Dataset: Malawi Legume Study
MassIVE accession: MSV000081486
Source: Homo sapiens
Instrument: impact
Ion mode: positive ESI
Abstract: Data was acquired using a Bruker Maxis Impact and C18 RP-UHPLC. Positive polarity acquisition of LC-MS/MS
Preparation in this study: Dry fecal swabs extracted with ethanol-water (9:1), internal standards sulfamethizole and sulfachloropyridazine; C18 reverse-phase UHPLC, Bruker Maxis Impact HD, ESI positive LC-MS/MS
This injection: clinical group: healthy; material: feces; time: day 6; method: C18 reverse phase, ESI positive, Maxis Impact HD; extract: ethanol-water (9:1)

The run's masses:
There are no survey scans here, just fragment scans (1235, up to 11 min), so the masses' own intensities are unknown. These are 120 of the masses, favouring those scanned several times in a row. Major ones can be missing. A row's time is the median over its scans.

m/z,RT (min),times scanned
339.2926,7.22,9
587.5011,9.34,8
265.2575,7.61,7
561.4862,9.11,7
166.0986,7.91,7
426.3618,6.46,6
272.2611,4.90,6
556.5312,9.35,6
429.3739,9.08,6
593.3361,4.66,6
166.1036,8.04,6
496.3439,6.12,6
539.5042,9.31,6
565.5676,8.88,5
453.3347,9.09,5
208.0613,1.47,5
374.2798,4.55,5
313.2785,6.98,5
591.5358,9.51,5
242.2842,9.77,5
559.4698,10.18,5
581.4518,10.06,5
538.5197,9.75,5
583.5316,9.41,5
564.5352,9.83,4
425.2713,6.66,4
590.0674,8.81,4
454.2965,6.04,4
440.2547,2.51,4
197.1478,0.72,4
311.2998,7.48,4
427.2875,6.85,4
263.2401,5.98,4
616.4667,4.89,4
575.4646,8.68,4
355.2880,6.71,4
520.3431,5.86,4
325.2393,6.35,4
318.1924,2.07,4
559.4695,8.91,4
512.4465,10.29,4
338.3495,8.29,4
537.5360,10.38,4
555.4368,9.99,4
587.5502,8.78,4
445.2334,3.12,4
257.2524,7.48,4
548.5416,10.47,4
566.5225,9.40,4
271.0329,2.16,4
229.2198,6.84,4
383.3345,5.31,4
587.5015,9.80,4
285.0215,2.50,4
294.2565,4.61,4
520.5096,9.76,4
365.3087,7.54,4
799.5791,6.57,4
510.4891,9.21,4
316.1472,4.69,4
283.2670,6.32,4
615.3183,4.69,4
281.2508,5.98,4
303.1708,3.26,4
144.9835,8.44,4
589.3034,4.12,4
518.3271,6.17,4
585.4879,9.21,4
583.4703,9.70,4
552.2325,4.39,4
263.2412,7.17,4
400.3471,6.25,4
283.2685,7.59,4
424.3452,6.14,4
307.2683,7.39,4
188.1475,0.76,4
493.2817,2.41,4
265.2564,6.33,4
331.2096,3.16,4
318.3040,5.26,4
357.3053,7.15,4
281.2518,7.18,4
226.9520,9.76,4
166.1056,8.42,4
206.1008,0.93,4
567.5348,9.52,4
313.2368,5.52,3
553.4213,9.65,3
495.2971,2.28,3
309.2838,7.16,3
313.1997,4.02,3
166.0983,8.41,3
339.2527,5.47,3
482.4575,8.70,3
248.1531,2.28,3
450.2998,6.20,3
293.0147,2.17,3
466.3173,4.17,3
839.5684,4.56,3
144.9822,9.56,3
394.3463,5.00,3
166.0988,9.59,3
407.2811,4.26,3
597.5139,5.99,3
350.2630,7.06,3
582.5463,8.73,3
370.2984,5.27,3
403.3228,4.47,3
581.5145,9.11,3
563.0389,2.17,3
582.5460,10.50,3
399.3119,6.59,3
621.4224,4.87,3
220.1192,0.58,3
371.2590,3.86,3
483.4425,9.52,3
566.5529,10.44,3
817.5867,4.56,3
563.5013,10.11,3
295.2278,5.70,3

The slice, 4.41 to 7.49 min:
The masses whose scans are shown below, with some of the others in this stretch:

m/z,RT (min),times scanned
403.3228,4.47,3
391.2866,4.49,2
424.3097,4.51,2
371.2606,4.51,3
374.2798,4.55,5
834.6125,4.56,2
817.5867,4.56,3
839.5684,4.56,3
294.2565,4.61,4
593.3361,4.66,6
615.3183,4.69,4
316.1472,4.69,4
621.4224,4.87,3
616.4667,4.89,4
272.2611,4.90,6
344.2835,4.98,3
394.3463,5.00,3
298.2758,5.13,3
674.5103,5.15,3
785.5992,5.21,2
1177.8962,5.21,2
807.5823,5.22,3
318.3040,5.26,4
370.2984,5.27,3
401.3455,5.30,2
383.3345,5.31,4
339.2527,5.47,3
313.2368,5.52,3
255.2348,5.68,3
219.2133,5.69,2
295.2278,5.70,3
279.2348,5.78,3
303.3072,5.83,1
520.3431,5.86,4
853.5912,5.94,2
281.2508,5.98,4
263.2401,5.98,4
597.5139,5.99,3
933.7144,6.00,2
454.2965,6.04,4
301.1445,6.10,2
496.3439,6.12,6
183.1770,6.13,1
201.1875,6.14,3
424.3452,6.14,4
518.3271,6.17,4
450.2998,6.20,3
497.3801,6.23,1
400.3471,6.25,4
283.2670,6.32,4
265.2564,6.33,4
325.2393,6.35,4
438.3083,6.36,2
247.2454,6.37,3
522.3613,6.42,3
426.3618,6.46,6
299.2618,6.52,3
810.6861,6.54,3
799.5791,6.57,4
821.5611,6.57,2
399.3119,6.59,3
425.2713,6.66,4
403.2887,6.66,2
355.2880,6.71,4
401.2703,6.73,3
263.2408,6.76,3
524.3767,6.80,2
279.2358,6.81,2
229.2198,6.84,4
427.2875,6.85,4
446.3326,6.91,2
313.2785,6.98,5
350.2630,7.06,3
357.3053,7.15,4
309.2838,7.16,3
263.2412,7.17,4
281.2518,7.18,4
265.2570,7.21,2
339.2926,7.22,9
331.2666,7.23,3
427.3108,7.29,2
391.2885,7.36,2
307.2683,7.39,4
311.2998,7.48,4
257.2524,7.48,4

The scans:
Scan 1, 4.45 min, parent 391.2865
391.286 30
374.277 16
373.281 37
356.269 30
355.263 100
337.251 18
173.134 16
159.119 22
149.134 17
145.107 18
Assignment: C24H39O4+; most likely C24H38O4 as [M+H]+. No structure assigned.

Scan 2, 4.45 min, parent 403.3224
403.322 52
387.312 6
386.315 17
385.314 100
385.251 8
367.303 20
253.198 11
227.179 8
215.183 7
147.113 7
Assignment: Ion formula C26H43O3+; adduct and structure open. This scan alone may not settle the call.

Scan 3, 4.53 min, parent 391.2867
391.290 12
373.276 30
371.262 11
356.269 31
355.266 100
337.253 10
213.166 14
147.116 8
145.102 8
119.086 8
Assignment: Ion formula C24H39O4+; adduct and structure open. Likely class: Steroids and steroid derivatives.
Peak assignments: 119.086 C9H11+ | 145.102 C11H13+ | 147.116 C11H15+ | 337.253 C24H33O+ | 355.266 C24H35O2+ | 373.276 C24H37O3+

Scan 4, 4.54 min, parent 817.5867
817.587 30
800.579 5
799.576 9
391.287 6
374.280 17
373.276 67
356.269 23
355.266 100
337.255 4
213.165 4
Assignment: Ion formula C48H81O10+; adduct and structure open. Likely class: Steroids and steroid derivatives.
Peak assignments: 213.165 C16H21+ | 355.266 C24H35O2+ | 373.276 C24H37O3+ | 391.287 C24H39O4+ | 799.576 C48H79O9+ | 817.587 precursor

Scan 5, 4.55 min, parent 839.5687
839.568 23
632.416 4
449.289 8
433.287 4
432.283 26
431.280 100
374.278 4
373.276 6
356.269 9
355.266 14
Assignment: Ion formula C48H80NaO10+; adduct and structure open. Likely class: Steroids and steroid derivatives.
Peak assignments: 355.266 C24H35O2+ | 373.276 C24H37O3+ | 839.568 precursor

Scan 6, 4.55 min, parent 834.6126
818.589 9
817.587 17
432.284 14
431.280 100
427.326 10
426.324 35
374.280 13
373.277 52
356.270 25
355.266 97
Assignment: Ion formula C48H84NO10+; adduct and structure open. Likely class: Steroids and steroid derivatives.
Peak assignments: 355.266 C24H35O2+ | 426.324 C24H44NO5+ | 431.280 C26H39O5+ | 817.587 C48H81O10+

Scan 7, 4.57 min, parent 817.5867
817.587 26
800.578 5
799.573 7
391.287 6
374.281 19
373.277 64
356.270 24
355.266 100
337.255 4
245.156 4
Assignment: Ion formula C48H81O10+; adduct and structure open. Likely class: Steroids and steroid derivatives.
Peak assignments: 337.255 C24H33O+ | 355.266 C24H35O2+ | 373.277 C24H37O3+ | 391.287 C24H39O4+ | 799.573 C48H79O9+ | 817.587 precursor

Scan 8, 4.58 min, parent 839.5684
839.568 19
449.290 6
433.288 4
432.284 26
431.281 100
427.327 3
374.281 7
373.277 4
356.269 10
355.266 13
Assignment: Ion formula C48H80NaO10+; adduct and structure open. Likely class: Steroids and steroid derivatives.

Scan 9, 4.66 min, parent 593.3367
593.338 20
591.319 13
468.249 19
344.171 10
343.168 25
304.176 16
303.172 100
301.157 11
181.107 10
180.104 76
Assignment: C33H45N4O6+; most likely C33H44N4O6 as [M+H]+. No structure assigned. Likely class: Tetrapyrroles and derivatives.
Candidates for C33H44N4O6 [M+H]+, with the chance of each: 0.47 Urobilinogen, CCC1=C(C)C(Cc2[nH]c(Cc3[nH]c(CC4NC(=O)C(C)=C4CC)c(C)c3CCC(=O)O)c(CCC(=O)O)c2C)NC1=O | 0.14 CCC1=C(C)C(Cc2[nH]c(Cc3[nH]c(CC4NC(=O)C(CC)=C4C)c(C)c3CCC(=O)O)c(CCC(=O)O)c2C)NC1=O | 0.39 none of these
Peak assignments: 468.249 C26H34N3O5+ | 593.338 precursor

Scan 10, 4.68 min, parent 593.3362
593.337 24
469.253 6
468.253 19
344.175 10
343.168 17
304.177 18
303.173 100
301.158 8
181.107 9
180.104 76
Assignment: C33H45N4O6+; most likely C33H44N4O6 as [M+H]+. No structure assigned. Likely class: Tetrapyrroles and derivatives.
Candidates for C33H44N4O6 [M+H]+, with the chance of each: 0.47 Urobilinogen, CCC1=C(C)C(Cc2[nH]c(Cc3[nH]c(CC4NC(=O)C(C)=C4CC)c(C)c3CCC(=O)O)c(CCC(=O)O)c2C)NC1=O | 0.14 CCC1=C(C)C(Cc2[nH]c(Cc3[nH]c(CC4NC(=O)C(CC)=C4C)c(C)c3CCC(=O)O)c(CCC(=O)O)c2C)NC1=O | 0.39 none of these
Peak assignments: 301.158 C22H21O+ | 344.175 C22H22N3O+ | 593.337 precursor

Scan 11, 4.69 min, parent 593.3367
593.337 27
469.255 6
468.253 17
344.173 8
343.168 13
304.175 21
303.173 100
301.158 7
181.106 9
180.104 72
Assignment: C33H45N4O6+; most likely C33H44N4O6 as [M+H]+. No structure assigned. Likely class: Tetrapyrroles and derivatives.
Candidates for C33H44N4O6 [M+H]+, with the chance of each: 0.47 Urobilinogen, CCC1=C(C)C(Cc2[nH]c(Cc3[nH]c(CC4NC(=O)C(C)=C4CC)c(C)c3CCC(=O)O)c(CCC(=O)O)c2C)NC1=O | 0.14 CCC1=C(C)C(Cc2[nH]c(Cc3[nH]c(CC4NC(=O)C(CC)=C4C)c(C)c3CCC(=O)O)c(CCC(=O)O)c2C)NC1=O | 0.39 none of these
Peak assignments: 301.158 C22H21O+ | 593.337 precursor

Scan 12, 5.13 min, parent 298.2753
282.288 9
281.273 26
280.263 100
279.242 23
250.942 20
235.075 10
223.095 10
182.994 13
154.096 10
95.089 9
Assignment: Ion formula C18H36NO2+; adduct and structure open.
Peak assignments: 280.263 C18H34NO+

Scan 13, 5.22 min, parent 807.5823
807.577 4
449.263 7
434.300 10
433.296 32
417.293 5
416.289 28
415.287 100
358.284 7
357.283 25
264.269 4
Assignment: Ion formula C48H80NaO8+; adduct and structure open. Likely class: Steroids and steroid derivatives.
Peak assignments: 415.287 C26H39O4+ | 449.263 C27H38NaO4+ | 807.577 precursor

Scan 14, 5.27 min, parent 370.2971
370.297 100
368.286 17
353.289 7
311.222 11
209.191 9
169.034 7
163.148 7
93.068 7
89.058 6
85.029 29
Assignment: [M+H]+ of CAR 14:1, C21H39NO4 (rule-based lipid annotation).
Peak assignments: 85.029 C4H5O2+ | 163.148 C12H19+ | 209.191 C14H25O+ | 311.222 C18H31O4+ | 370.297 precursor

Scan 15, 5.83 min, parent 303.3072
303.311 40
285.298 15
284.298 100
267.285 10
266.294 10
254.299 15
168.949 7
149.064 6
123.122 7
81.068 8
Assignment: Mass differences fit H2O to 285.298.

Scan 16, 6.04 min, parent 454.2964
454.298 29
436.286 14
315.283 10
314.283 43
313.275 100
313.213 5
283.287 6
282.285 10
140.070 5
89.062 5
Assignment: Tentative: LPE 16:0 (C21H44NO7P, [M+H]+).
Peak assignments: 313.275 C19H37O3+ | 436.286 C21H43NO6P+ | 454.298 precursor

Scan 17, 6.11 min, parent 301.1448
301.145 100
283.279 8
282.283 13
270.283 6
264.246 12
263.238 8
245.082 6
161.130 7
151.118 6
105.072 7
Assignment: Mass differences fit C4H8 to 245.082.

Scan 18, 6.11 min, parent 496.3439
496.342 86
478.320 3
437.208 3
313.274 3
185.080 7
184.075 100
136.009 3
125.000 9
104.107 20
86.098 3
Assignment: Ion formula C24H51NO7P+; adduct and structure open. Likely class: Glycerophospholipids.
Peak assignments: 104.107 C5H14NO+ | 125.000 C2H6O4P+ | 184.075 C12H10NO+ | 496.342 precursor

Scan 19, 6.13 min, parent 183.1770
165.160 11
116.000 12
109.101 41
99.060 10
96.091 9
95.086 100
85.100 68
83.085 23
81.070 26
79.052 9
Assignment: No annotation.

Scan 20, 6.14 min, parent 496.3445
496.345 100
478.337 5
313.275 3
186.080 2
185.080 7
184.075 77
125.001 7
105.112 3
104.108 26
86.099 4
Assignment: [M]+ of LPC 16:0, C24H51NO7P; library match, given at the level the spectrum supports. The spectrum gives chain length, not branching or attachment site. (lysophosphatidylcholine).
Peak assignments: 104.108 C5H14NO+ | 313.275 C19H37O3+ | 496.345 precursor

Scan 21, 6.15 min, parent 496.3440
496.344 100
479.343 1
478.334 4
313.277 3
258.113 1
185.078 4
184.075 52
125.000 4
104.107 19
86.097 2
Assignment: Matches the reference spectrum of LPC 16:0: C24H50NO7P, ion [M+H]+.
Peak assignments: 86.097 C5H12N+ | 104.107 C5H14NO+ | 125.000 C2H6O4P+ | 184.075 C12H10NO+ | 496.344 precursor

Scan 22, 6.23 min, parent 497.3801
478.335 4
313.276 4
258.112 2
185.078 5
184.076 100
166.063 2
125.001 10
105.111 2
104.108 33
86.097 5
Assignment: Ion formula C25H55NO6P+; adduct and structure open. The selected precursor is its M+1 isotope peak.

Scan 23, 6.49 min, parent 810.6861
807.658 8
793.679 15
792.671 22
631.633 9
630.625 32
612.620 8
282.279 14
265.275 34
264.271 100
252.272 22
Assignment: Fragments are those of a hexosylceramide. Mass fits HexCer 18:1;O2/24:1, C48H91NO8, as [M+H]+.
Peak assignments: 264.271 C18H34N+ | 282.279 C18H36NO+ | 792.671 C48H90NO7+

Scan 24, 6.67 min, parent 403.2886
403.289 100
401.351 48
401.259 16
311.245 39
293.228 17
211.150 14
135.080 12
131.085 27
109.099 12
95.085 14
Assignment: Small ions: 131.085 C10H11+.

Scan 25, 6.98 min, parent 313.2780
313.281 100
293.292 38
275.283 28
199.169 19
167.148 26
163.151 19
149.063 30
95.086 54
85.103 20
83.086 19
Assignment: Small ions: 95.086 C7H11+, 83.086 C6H11+.

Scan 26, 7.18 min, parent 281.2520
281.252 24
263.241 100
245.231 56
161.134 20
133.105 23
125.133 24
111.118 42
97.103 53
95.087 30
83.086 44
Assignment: Mass differences fit H2O to 263.241, 2 H2O to 245.231.

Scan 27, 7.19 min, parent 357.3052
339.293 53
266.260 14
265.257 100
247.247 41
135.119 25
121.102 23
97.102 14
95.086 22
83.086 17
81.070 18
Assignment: Mass differences fit H2O to 339.293. Small ions: 121.102 C9H13+, 97.102 C7H13+, 95.086 C7H11+, 83.086 C6H11+, 81.070 C6H9+.

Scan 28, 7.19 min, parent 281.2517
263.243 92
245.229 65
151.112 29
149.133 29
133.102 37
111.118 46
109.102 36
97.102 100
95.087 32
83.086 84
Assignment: Mass differences fit 2 H2O to 245.229.

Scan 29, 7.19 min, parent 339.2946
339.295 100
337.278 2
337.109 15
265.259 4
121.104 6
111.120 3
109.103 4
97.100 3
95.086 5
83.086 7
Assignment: Small ions: 95.086 C7H11+, 83.086 C6H11+.

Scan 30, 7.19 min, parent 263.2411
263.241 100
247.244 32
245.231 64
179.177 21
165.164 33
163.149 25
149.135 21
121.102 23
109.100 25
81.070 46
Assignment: Mass differences fit H2O to 245.231.

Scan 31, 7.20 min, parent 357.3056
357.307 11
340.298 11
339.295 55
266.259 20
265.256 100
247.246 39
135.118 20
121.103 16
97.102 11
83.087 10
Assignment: Mass differences fit H2O to 339.295. Small ions: 97.102 C7H13+, 83.087 C6H11+.

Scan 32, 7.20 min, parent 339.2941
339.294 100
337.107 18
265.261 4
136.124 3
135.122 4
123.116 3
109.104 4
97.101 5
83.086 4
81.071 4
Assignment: Small ions: 97.101 C7H13+, 83.086 C6H11+, 81.071 C6H9+.

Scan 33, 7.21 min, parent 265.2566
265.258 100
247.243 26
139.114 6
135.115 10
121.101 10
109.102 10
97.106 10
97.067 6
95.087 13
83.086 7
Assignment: Unassigned.

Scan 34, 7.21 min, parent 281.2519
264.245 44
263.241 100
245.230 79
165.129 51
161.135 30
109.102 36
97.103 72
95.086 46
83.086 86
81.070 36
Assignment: Mass differences fit H2O to 263.241, 2 H2O to 245.230. Small ions: 81.070 C6H9+.

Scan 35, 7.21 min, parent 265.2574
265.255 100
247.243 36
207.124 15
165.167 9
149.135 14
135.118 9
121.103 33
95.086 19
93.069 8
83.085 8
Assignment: No confident match or formula.

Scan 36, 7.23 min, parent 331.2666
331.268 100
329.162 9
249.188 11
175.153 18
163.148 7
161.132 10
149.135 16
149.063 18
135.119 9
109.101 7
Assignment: Small ions: 109.101 C8H13+.

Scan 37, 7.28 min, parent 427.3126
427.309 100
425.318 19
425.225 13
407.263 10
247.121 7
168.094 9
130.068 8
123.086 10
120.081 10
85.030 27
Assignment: Small ions: 120.081 C8H10N+, 85.030 C4H5O2+. Possible markers: 120.081 (phenylalanine immonium).

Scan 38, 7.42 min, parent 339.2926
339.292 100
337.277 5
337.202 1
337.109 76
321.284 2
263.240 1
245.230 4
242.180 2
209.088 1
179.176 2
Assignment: Best ion formula, uncertain: C21H39O3+. This scan alone may not settle the call.

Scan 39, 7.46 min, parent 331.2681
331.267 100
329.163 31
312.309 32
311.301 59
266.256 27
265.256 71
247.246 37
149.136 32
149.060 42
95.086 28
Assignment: Small ions: 95.086 C7H11+.

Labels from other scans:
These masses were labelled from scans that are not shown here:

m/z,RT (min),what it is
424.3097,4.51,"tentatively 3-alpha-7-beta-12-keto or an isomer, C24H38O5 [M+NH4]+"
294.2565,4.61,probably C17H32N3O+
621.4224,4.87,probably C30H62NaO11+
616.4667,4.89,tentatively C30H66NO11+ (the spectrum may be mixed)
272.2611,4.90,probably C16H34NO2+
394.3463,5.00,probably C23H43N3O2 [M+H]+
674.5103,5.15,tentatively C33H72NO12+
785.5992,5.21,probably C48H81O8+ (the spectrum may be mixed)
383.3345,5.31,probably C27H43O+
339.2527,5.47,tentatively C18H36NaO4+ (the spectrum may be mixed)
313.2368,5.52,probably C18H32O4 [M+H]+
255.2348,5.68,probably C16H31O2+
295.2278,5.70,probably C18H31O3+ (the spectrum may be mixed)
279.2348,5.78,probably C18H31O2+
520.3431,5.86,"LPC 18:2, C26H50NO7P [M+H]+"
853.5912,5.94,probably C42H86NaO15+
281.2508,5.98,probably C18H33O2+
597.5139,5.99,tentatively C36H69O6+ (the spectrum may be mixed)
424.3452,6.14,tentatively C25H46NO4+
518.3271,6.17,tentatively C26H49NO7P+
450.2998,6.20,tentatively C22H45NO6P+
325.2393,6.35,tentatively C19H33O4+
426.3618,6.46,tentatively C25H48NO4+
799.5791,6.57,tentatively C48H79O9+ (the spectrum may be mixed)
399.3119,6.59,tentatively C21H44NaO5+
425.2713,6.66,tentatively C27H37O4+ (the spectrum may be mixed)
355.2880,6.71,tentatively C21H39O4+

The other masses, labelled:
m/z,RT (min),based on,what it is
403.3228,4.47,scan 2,probably C26H43O3+
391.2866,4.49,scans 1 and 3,probably C24H38O4 [M+H]+
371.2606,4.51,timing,probably [M+H-2H2O]+ of the molecule that gives 424.3097 (tentatively 3-alpha-7-beta-12-keto or an isomer)
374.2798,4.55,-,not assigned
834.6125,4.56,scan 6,C48H84NO10+
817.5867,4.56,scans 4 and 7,C48H81O10+
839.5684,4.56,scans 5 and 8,C48H80NaO10+
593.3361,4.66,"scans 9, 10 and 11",probably C33H44N4O6 [M+H]+
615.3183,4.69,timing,probably [M+Na]+ of the molecule that gives 593.3361 (C33H44N4O6)
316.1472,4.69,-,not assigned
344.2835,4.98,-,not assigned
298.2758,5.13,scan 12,C18H36NO2+
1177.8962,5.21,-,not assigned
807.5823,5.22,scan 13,C48H80NaO8+
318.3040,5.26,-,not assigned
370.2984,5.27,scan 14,"CAR 14:1, C21H39NO4 [M+H]+"
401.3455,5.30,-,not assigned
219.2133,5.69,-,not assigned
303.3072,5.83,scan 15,not assigned
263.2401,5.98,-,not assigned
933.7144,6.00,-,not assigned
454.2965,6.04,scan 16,"tentatively LPE 16:0 or an isomer, C21H44NO7P [M+H]+"
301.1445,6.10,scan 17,not assigned
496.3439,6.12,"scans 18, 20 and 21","putatively LPC 16:0, C24H51NO7P [M]+"
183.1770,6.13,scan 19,not assigned
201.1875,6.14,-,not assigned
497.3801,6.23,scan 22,perhaps an isotope peak of C25H55NO6P+
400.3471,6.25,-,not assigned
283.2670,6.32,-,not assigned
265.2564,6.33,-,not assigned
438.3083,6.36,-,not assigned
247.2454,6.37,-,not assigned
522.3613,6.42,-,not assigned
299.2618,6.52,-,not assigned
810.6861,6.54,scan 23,"HexCer 18:1;O2/24:1, C48H91NO8 [M+H]+"
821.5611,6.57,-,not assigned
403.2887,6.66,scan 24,not assigned
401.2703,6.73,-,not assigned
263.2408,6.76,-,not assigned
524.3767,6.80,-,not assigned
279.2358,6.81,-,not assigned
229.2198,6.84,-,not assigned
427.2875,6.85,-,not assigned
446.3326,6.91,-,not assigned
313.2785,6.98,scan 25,not assigned
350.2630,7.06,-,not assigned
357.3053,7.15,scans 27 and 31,not assigned
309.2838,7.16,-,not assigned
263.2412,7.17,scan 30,not assigned
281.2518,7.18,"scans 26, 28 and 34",not assigned
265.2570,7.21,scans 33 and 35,not assigned
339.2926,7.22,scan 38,tentatively C21H39O3+
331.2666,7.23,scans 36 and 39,not assigned
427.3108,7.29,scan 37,not assigned
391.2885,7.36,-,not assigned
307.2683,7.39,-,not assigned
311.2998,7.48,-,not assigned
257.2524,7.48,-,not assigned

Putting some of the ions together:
- At 4.51 min, 2 masses probably come from one molecule, tentatively 3-alpha-7-beta-12-keto or an isomer (C24H38O5): 424.3097 [M+NH4]+ and 371.2606 [M+H-2H2O]+.
- At 4.66 min, 2 masses probably come from one molecule, C33H44N4O6: 593.3361 [M+H]+ and 615.3183 [M+Na]+.